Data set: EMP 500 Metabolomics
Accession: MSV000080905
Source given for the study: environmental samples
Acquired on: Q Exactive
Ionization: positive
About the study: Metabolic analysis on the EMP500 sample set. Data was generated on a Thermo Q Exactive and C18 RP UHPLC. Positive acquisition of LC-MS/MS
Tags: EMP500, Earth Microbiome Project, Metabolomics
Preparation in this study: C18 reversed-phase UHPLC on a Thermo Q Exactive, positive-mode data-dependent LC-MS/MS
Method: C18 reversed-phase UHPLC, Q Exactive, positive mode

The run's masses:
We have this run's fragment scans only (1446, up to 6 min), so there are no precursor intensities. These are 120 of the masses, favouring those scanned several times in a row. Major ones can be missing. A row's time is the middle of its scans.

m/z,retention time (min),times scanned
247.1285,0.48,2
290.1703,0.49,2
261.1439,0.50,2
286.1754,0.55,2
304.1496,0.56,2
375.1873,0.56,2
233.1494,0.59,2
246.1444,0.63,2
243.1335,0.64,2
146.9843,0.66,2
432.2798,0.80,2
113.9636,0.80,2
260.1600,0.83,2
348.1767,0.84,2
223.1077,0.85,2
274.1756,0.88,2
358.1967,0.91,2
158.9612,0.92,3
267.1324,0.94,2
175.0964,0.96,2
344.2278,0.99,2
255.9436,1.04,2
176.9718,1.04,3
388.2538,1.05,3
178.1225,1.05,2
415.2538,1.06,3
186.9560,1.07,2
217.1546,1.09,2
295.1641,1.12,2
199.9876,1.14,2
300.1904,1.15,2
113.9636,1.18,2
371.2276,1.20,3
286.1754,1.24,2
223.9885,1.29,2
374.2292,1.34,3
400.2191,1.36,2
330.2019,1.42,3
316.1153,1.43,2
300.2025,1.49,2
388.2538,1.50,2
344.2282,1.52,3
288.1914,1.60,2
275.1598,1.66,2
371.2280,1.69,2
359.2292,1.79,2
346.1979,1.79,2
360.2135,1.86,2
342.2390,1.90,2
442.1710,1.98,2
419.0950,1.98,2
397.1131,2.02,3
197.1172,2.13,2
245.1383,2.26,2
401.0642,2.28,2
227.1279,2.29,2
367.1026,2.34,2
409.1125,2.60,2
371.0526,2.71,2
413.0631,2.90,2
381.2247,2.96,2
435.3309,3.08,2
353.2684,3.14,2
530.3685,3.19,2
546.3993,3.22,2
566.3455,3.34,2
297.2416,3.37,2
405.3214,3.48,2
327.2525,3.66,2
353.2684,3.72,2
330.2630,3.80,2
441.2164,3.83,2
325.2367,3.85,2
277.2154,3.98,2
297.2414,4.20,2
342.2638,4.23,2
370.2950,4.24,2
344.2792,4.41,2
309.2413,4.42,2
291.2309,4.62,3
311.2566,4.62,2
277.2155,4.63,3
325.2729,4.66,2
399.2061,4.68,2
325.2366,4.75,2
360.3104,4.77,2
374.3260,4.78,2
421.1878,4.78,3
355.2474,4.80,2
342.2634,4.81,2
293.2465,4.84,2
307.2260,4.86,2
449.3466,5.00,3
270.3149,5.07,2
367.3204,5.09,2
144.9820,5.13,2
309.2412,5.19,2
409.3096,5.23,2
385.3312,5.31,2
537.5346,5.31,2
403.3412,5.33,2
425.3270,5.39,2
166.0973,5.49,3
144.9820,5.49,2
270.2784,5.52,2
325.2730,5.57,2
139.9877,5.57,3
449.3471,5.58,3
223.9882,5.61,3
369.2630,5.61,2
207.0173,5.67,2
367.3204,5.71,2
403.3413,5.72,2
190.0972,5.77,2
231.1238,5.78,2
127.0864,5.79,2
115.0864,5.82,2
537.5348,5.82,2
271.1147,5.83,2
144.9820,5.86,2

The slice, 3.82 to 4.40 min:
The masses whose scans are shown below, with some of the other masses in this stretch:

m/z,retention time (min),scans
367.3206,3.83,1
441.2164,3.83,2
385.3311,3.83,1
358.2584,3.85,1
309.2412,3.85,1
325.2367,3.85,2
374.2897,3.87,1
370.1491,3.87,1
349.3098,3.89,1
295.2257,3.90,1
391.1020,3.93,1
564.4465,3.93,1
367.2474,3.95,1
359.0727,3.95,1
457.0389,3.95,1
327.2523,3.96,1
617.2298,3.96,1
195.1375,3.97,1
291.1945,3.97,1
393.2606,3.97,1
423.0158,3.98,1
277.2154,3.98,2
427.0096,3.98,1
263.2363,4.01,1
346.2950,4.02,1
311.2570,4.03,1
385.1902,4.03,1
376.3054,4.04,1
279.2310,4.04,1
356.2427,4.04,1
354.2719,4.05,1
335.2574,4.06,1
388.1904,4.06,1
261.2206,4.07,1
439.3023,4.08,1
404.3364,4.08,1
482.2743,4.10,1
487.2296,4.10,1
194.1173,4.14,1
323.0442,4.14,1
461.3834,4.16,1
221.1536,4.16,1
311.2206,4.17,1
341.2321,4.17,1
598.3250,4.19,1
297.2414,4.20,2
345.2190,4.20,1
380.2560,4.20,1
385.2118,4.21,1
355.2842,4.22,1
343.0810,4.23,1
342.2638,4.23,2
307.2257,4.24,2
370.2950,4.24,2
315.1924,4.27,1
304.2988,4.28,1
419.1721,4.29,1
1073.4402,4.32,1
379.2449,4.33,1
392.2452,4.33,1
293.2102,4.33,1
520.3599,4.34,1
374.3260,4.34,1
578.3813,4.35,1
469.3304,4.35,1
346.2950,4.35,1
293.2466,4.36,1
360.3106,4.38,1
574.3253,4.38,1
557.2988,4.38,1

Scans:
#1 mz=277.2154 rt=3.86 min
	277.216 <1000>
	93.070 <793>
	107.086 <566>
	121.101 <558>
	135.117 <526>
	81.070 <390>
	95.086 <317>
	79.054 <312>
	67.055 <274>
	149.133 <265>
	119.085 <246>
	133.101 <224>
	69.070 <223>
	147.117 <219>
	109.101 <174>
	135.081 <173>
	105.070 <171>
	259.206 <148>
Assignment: Ion formula C18H29O2+; adduct and structure open. Confidence 1.00.

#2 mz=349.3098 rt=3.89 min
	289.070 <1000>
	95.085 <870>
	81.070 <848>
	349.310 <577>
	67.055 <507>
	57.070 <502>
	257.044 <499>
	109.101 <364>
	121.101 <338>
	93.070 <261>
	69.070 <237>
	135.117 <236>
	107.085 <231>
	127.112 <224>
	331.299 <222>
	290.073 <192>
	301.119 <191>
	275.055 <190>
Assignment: Ion formula C23H41O2+; adduct and structure open. Confidence 1.00.

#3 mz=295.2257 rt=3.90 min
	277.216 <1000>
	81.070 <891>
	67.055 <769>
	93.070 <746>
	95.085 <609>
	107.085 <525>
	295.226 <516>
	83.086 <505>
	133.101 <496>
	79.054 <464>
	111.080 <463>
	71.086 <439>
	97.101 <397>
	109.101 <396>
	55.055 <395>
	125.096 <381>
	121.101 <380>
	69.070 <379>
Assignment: Ion formula C18H31O3+; adduct and structure open. Confidence 1.00.

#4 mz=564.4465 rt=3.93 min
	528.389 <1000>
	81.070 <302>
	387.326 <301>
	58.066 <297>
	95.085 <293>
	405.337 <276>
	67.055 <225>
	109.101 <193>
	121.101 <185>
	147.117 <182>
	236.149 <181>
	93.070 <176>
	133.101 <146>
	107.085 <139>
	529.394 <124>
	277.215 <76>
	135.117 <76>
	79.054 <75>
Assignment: Fragments with one fitting formula: 109.101 C8H13+, 95.085 C7H11+, 81.070 C6H9+, 67.055 C5H7+, 58.066 C3H8N+.

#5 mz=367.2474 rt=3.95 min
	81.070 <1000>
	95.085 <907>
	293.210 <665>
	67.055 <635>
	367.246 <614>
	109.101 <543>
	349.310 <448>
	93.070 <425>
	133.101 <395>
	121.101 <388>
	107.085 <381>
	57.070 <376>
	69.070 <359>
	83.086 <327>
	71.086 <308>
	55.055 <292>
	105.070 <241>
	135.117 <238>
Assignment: Ion formula C21H35O5+; adduct and structure open. Confidence 0.99.

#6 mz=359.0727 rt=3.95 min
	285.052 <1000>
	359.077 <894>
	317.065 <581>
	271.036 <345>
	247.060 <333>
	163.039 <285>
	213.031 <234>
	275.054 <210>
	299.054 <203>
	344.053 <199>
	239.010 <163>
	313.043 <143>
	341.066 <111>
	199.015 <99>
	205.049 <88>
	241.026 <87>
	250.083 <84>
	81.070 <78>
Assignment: Fragments with one fitting formula: 81.070 C6H9+.

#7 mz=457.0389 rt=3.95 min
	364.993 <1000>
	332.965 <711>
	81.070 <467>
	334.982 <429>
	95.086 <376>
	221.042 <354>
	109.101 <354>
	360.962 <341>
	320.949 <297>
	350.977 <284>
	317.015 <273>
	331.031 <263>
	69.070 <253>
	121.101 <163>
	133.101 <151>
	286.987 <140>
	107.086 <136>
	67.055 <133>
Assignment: Fragments with one fitting formula: 121.101 C9H13+, 109.101 C8H13+, 95.086 C7H11+, 81.070 C6H9+, 69.070 C5H9+.

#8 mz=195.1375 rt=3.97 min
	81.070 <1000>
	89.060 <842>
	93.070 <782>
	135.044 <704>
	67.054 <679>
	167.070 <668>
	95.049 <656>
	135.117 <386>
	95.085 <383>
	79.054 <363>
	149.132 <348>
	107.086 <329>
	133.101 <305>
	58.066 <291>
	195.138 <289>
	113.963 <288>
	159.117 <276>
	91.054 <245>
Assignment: Assigned ions: 135.117 C10H15+, 95.085 C7H11+, 95.049 C6H7O+, 93.070 C7H9+, 81.070 C6H9+, 67.054 C5H7+. Ion formula C12H19O2+; adduct and structure open. Confidence 1.00.

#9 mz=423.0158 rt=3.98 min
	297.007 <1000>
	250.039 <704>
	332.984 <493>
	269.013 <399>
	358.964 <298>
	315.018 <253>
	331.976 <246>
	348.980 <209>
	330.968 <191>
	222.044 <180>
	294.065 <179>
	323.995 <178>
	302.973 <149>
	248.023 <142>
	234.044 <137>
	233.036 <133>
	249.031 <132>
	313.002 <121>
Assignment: Ranked ion formulas (unconfirmed): C15H18ClO8P2+ 0.09.

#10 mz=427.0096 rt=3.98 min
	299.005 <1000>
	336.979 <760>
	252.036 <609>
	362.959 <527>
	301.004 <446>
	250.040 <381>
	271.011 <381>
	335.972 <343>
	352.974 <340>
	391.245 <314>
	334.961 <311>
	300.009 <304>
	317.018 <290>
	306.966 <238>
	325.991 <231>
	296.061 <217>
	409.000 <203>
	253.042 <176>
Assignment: Ranked ion formulas (unconfirmed): C12H15N2O11S2+ 0.45. Losses from the precursor: H2O to 409.000.

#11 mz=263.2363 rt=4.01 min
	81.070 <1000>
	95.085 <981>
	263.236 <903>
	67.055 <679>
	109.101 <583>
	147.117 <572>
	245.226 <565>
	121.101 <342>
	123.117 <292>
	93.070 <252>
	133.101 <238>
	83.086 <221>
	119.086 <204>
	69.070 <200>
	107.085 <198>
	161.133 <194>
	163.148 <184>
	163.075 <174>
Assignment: Ion formula C18H31O+; adduct and structure open. Confidence 1.00. Class: Fatty Acyls.

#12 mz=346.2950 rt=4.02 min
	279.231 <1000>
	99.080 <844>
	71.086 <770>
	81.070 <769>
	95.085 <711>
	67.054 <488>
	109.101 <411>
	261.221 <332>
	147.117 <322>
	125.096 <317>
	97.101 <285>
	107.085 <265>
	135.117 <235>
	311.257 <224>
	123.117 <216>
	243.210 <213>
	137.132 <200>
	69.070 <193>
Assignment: Tentatively the lipid FA 19:1;O2 (C19H36O4, [M+NH4]+). Confidence 0.68.

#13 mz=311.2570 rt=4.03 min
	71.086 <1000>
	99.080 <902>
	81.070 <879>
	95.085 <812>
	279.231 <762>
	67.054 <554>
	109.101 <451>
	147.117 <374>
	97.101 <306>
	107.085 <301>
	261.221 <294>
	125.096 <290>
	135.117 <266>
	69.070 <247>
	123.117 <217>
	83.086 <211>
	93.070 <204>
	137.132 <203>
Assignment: Elutes with scan 12, and the two masses fit one molecule, C19H36O4, as [M+NH4]+ there and [M+H-H2O]+ here. So this ion is probably C19H35O3+.

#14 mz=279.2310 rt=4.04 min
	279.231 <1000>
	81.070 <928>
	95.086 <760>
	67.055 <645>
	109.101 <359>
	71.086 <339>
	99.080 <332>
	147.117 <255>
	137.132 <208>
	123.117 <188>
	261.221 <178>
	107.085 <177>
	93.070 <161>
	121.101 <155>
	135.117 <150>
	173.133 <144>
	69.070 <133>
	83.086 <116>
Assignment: Ion formula C18H31O2+; adduct and structure open. Confidence 1.00.

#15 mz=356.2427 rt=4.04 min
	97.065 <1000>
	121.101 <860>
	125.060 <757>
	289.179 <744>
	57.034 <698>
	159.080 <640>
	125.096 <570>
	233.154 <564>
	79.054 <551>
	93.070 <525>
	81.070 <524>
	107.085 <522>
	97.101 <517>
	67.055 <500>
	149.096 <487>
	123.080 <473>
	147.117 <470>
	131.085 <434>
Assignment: Fragment formulas: 289.179 C18H25O3+, 159.080 C11H11O+, 125.060 C7H9O2+, 121.101 C9H13+, 97.065 C6H9O+, 57.034 C3H5O+. Ion C19H34NO5+, likely [M+NH4]+ of C19H30O5; structure open. Confidence 0.94.

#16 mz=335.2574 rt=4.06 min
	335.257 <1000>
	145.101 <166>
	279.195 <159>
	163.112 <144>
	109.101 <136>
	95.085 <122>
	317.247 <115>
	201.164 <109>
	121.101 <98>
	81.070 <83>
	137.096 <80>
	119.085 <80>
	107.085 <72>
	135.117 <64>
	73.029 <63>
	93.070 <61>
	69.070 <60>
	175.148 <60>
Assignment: Ion formula C21H35O3+; adduct and structure open. Confidence 0.99.

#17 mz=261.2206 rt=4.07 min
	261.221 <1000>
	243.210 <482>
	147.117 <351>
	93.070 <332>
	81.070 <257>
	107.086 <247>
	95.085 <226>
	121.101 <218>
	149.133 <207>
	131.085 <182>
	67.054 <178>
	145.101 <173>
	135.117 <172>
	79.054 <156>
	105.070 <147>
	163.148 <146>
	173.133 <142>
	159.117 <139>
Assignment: Peaks explained: 243.210 C18H27+, 147.117 C11H15+. Ion formula C18H29O+; adduct and structure open. Confidence 1.00.

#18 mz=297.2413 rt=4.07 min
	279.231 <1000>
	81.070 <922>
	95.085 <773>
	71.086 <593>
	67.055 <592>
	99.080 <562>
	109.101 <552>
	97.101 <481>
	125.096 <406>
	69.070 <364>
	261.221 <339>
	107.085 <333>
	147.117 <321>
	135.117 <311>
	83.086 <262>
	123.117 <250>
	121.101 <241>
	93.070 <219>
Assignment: Assigned ions: 279.231 C18H31O2+, 95.085 C7H11+, 81.070 C6H9+, 71.086 C5H11+. Ion formula C18H33O3+; adduct and structure open. Confidence 1.00.

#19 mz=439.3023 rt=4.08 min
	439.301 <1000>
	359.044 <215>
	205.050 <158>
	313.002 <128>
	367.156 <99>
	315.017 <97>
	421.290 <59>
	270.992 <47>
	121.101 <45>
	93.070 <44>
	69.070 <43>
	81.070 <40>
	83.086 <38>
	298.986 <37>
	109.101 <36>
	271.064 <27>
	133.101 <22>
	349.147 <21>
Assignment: Fragments with one fitting formula: 121.101 C9H13+, 93.070 C7H9+, 83.086 C6H11+, 81.070 C6H9+, 69.070 C5H9+.

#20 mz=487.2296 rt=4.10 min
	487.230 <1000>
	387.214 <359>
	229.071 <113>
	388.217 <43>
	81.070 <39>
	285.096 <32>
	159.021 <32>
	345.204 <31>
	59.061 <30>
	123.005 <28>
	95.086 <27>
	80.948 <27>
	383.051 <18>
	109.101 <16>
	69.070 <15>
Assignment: Tentative composition C25H36NaO8+. Confidence 0.83.

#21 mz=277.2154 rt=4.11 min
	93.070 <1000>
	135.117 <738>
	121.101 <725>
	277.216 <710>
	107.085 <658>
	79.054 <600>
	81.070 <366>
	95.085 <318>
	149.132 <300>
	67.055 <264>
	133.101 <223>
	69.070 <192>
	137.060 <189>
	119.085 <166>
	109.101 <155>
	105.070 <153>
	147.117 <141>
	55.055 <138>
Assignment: Peaks explained: 135.117 C10H15+, 121.101 C9H13+, 93.070 C7H9+. Ion formula C18H29O2+; adduct and structure open. Confidence 1.00.

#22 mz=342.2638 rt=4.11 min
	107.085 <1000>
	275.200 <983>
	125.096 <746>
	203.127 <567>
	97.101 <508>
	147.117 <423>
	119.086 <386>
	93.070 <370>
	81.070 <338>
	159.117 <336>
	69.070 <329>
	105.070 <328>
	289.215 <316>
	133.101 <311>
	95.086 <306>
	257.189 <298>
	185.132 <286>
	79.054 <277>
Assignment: Peaks explained: 275.200 C18H27O2+, 203.127 C10H19O4+, 125.096 C8H13O+, 107.085 C8H11+. Ion C19H36NO4+, likely [M+NH4]+ of C19H32O4; structure open. Confidence 0.94.

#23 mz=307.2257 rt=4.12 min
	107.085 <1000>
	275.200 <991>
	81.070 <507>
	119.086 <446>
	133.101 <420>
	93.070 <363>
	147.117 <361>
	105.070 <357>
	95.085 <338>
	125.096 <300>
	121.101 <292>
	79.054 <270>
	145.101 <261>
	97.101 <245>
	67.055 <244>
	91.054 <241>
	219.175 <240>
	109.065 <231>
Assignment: Elutes with scan 22, and the two masses fit one molecule, C19H32O4, as [M+NH4]+ there and [M+H-H2O]+ here. The ion is then C19H31O3+.

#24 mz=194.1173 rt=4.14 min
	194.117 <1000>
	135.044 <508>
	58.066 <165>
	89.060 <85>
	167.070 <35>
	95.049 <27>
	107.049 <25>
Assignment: Fragments: 135.044 C8H7O2+, 58.066 C3H8N+. Ion formula C11H16NO2+; adduct and structure open. Confidence 0.99.
Structure candidates, most likely first:
  0.22 (3-carboxyphenyl)methyl-trimethylazanium, C[N+](C)(C)Cc1cccc(C(=O)O)c1 as [M]+
  0.17 (4-carboxyphenyl)methyl-trimethylazanium, C[N+](C)(C)Cc1ccc(C(=O)O)cc1 as [M]+
  0.11 1,3-Benzodioxolylbutanamine, CCC(N)Cc1ccc2c(c1)OCO2 as [M+H]+
  0.03 C[N+](C)(C)CC(=O)c1ccc(O)cc1 as [M]+ (in silico)
  0.47 none of these

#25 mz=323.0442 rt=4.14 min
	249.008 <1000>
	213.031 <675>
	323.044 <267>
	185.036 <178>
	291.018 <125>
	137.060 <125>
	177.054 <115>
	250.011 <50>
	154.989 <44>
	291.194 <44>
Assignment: Tentative composition C13H17Cl2O5+. Confidence 0.59.

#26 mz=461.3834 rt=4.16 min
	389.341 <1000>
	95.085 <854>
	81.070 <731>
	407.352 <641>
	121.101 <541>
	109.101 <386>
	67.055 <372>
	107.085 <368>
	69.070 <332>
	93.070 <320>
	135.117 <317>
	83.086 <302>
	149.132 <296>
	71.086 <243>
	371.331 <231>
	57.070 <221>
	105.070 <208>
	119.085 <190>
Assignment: Ion C26H53O6+, likely [M+H]+ of C26H52O6; structure open. Confidence 0.90.
Structure candidates for C26H52O6 [M+H]+, most likely first:
  0.11 2,16,17,21-tetrahydroxyhexacosanoic acid, CCCCCC(O)CCCC(O)C(O)CCCCCCCCCCCCCC(O)C(=O)O
  0.03 [1,2,2,3,3-pentakis(hydroxymethyl)cycloicosyl]methanol, OCC1(CO)CCCCCCCCCCCCCCCCCC(CO)(CO)C1(CO)CO
  0.86 none of these

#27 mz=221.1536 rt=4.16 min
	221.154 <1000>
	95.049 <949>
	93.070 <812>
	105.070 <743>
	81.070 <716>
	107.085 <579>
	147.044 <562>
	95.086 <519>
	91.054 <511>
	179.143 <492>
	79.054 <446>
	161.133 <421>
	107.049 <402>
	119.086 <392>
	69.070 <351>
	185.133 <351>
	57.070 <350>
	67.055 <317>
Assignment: Fragment formulas: 105.070 C8H9+, 95.049 C6H7O+, 93.070 C7H9+. Ion formula C14H21O2+; adduct and structure open. Confidence 1.00.

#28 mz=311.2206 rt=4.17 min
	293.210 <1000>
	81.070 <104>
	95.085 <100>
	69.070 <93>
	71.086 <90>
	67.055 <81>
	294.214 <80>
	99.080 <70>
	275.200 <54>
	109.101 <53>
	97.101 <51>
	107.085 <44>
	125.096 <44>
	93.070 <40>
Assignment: Ion formula C18H31O4+; adduct and structure open. Confidence 1.00.

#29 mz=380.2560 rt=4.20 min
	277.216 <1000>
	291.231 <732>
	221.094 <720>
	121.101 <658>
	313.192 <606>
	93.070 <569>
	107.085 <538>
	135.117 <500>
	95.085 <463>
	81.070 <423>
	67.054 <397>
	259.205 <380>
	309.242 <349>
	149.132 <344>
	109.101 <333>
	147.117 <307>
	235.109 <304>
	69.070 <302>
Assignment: Ranked ion formulas (unconfirmed): C18H39NO5P+ 0.26. Fragments with one fitting formula: 135.117 C10H15+, 121.101 C9H13+, 107.085 C8H11+, 95.085 C7H11+, 93.070 C7H9+.

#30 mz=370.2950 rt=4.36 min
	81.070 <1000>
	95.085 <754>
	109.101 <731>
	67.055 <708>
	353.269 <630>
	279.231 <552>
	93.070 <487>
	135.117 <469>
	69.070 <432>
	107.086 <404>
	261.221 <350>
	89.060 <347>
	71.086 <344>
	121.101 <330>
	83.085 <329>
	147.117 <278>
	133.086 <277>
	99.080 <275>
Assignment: Ion C21H40NO4+, likely [M+NH4]+ of C21H36O4; structure open. Confidence 0.92.

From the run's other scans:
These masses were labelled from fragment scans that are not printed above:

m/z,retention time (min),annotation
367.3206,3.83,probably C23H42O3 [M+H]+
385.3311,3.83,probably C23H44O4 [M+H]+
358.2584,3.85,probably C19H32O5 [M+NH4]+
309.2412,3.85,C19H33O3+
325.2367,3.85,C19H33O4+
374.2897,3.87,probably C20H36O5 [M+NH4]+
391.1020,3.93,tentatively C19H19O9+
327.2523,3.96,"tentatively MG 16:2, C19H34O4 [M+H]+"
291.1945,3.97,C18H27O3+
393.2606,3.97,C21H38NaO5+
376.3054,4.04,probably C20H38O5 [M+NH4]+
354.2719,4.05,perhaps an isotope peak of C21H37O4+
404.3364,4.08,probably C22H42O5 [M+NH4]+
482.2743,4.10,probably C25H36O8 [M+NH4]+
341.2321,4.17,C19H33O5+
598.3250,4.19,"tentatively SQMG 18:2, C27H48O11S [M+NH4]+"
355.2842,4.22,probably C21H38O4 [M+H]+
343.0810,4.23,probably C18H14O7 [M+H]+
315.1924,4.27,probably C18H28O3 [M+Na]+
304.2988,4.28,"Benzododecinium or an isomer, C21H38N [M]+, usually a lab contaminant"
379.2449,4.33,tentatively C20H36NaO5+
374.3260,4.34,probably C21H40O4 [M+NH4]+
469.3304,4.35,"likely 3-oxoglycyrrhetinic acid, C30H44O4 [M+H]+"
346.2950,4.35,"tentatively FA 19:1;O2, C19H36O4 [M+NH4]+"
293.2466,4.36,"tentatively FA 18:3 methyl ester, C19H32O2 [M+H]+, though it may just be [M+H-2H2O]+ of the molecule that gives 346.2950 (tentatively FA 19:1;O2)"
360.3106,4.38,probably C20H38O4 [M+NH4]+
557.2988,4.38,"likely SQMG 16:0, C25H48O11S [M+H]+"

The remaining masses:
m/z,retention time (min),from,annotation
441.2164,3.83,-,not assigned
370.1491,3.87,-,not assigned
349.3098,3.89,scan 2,C23H41O2+
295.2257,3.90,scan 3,C18H31O3+
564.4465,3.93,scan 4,not assigned
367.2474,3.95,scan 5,C21H35O5+
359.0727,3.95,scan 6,not assigned
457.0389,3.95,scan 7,not assigned
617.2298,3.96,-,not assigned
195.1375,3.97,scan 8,C12H19O2+
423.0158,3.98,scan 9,not assigned
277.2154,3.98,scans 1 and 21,C18H29O2+
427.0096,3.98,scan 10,not assigned
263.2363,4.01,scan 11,C18H31O+
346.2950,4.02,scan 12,"tentatively FA 19:1;O2, C19H36O4 [M+NH4]+"
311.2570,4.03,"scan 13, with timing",probably [M+H-H2O]+ of the molecule that gives 346.2950 (tentatively FA 19:1;O2)
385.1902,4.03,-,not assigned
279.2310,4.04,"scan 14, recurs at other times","C18H31O2+ (perhaps background, or a peak's tail)"
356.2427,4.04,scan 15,probably C19H30O5 [M+NH4]+
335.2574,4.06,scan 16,C21H35O3+
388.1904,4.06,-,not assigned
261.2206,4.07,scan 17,C18H29O+
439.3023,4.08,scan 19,not assigned
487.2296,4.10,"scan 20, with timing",probably [M+Na]+ of the molecule that gives 482.2743 (C25H36O8)
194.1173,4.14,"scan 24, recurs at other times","C11H16NO2+ (perhaps background, or a peak's tail)"
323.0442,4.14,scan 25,tentatively C13H17Cl2O5+
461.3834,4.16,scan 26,probably C26H52O6 [M+H]+
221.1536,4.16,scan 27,C14H21O2+
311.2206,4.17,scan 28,C18H31O4+
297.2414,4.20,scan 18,C18H33O3+
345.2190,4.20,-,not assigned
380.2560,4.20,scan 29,not assigned
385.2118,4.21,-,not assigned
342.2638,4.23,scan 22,probably C19H32O4 [M+NH4]+
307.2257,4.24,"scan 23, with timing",probably [M+H-H2O]+ of the molecule that gives 342.2638 (C19H32O4)
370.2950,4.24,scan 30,probably C21H36O4 [M+NH4]+
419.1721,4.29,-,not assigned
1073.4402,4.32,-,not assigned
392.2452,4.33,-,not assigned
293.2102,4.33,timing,probably [M+H]+ of the molecule that gives 315.1924 (C18H28O3)
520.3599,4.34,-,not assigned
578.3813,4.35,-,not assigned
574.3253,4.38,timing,probably [M+NH4]+ of the molecule that gives 557.2988 (likely SQMG 16:0)

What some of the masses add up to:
- At 4.02 min, 2 masses probably come from one molecule, tentatively FA 19:1;O2 (C19H36O4): 346.2950 [M+NH4]+ and 311.2570 [M+H-H2O]+.
- At 4.10 min, 2 masses probably come from one molecule, C25H36O8: 482.2743 [M+NH4]+ and 487.2296 [M+Na]+.
- At 4.23 min, 2 masses probably come from one molecule, C19H32O4: 342.2638 [M+NH4]+ and 307.2257 [M+H-H2O]+.
- At 4.27 min, 2 masses probably come from one molecule, C18H28O3: 315.1924 [M+Na]+ and 293.2102 [M+H]+.
- At 4.38 min, 2 masses probably come from one molecule, likely SQMG 16:0 (C25H48O11S): 557.2988 [M+H]+ and 574.3253 [M+NH4]+.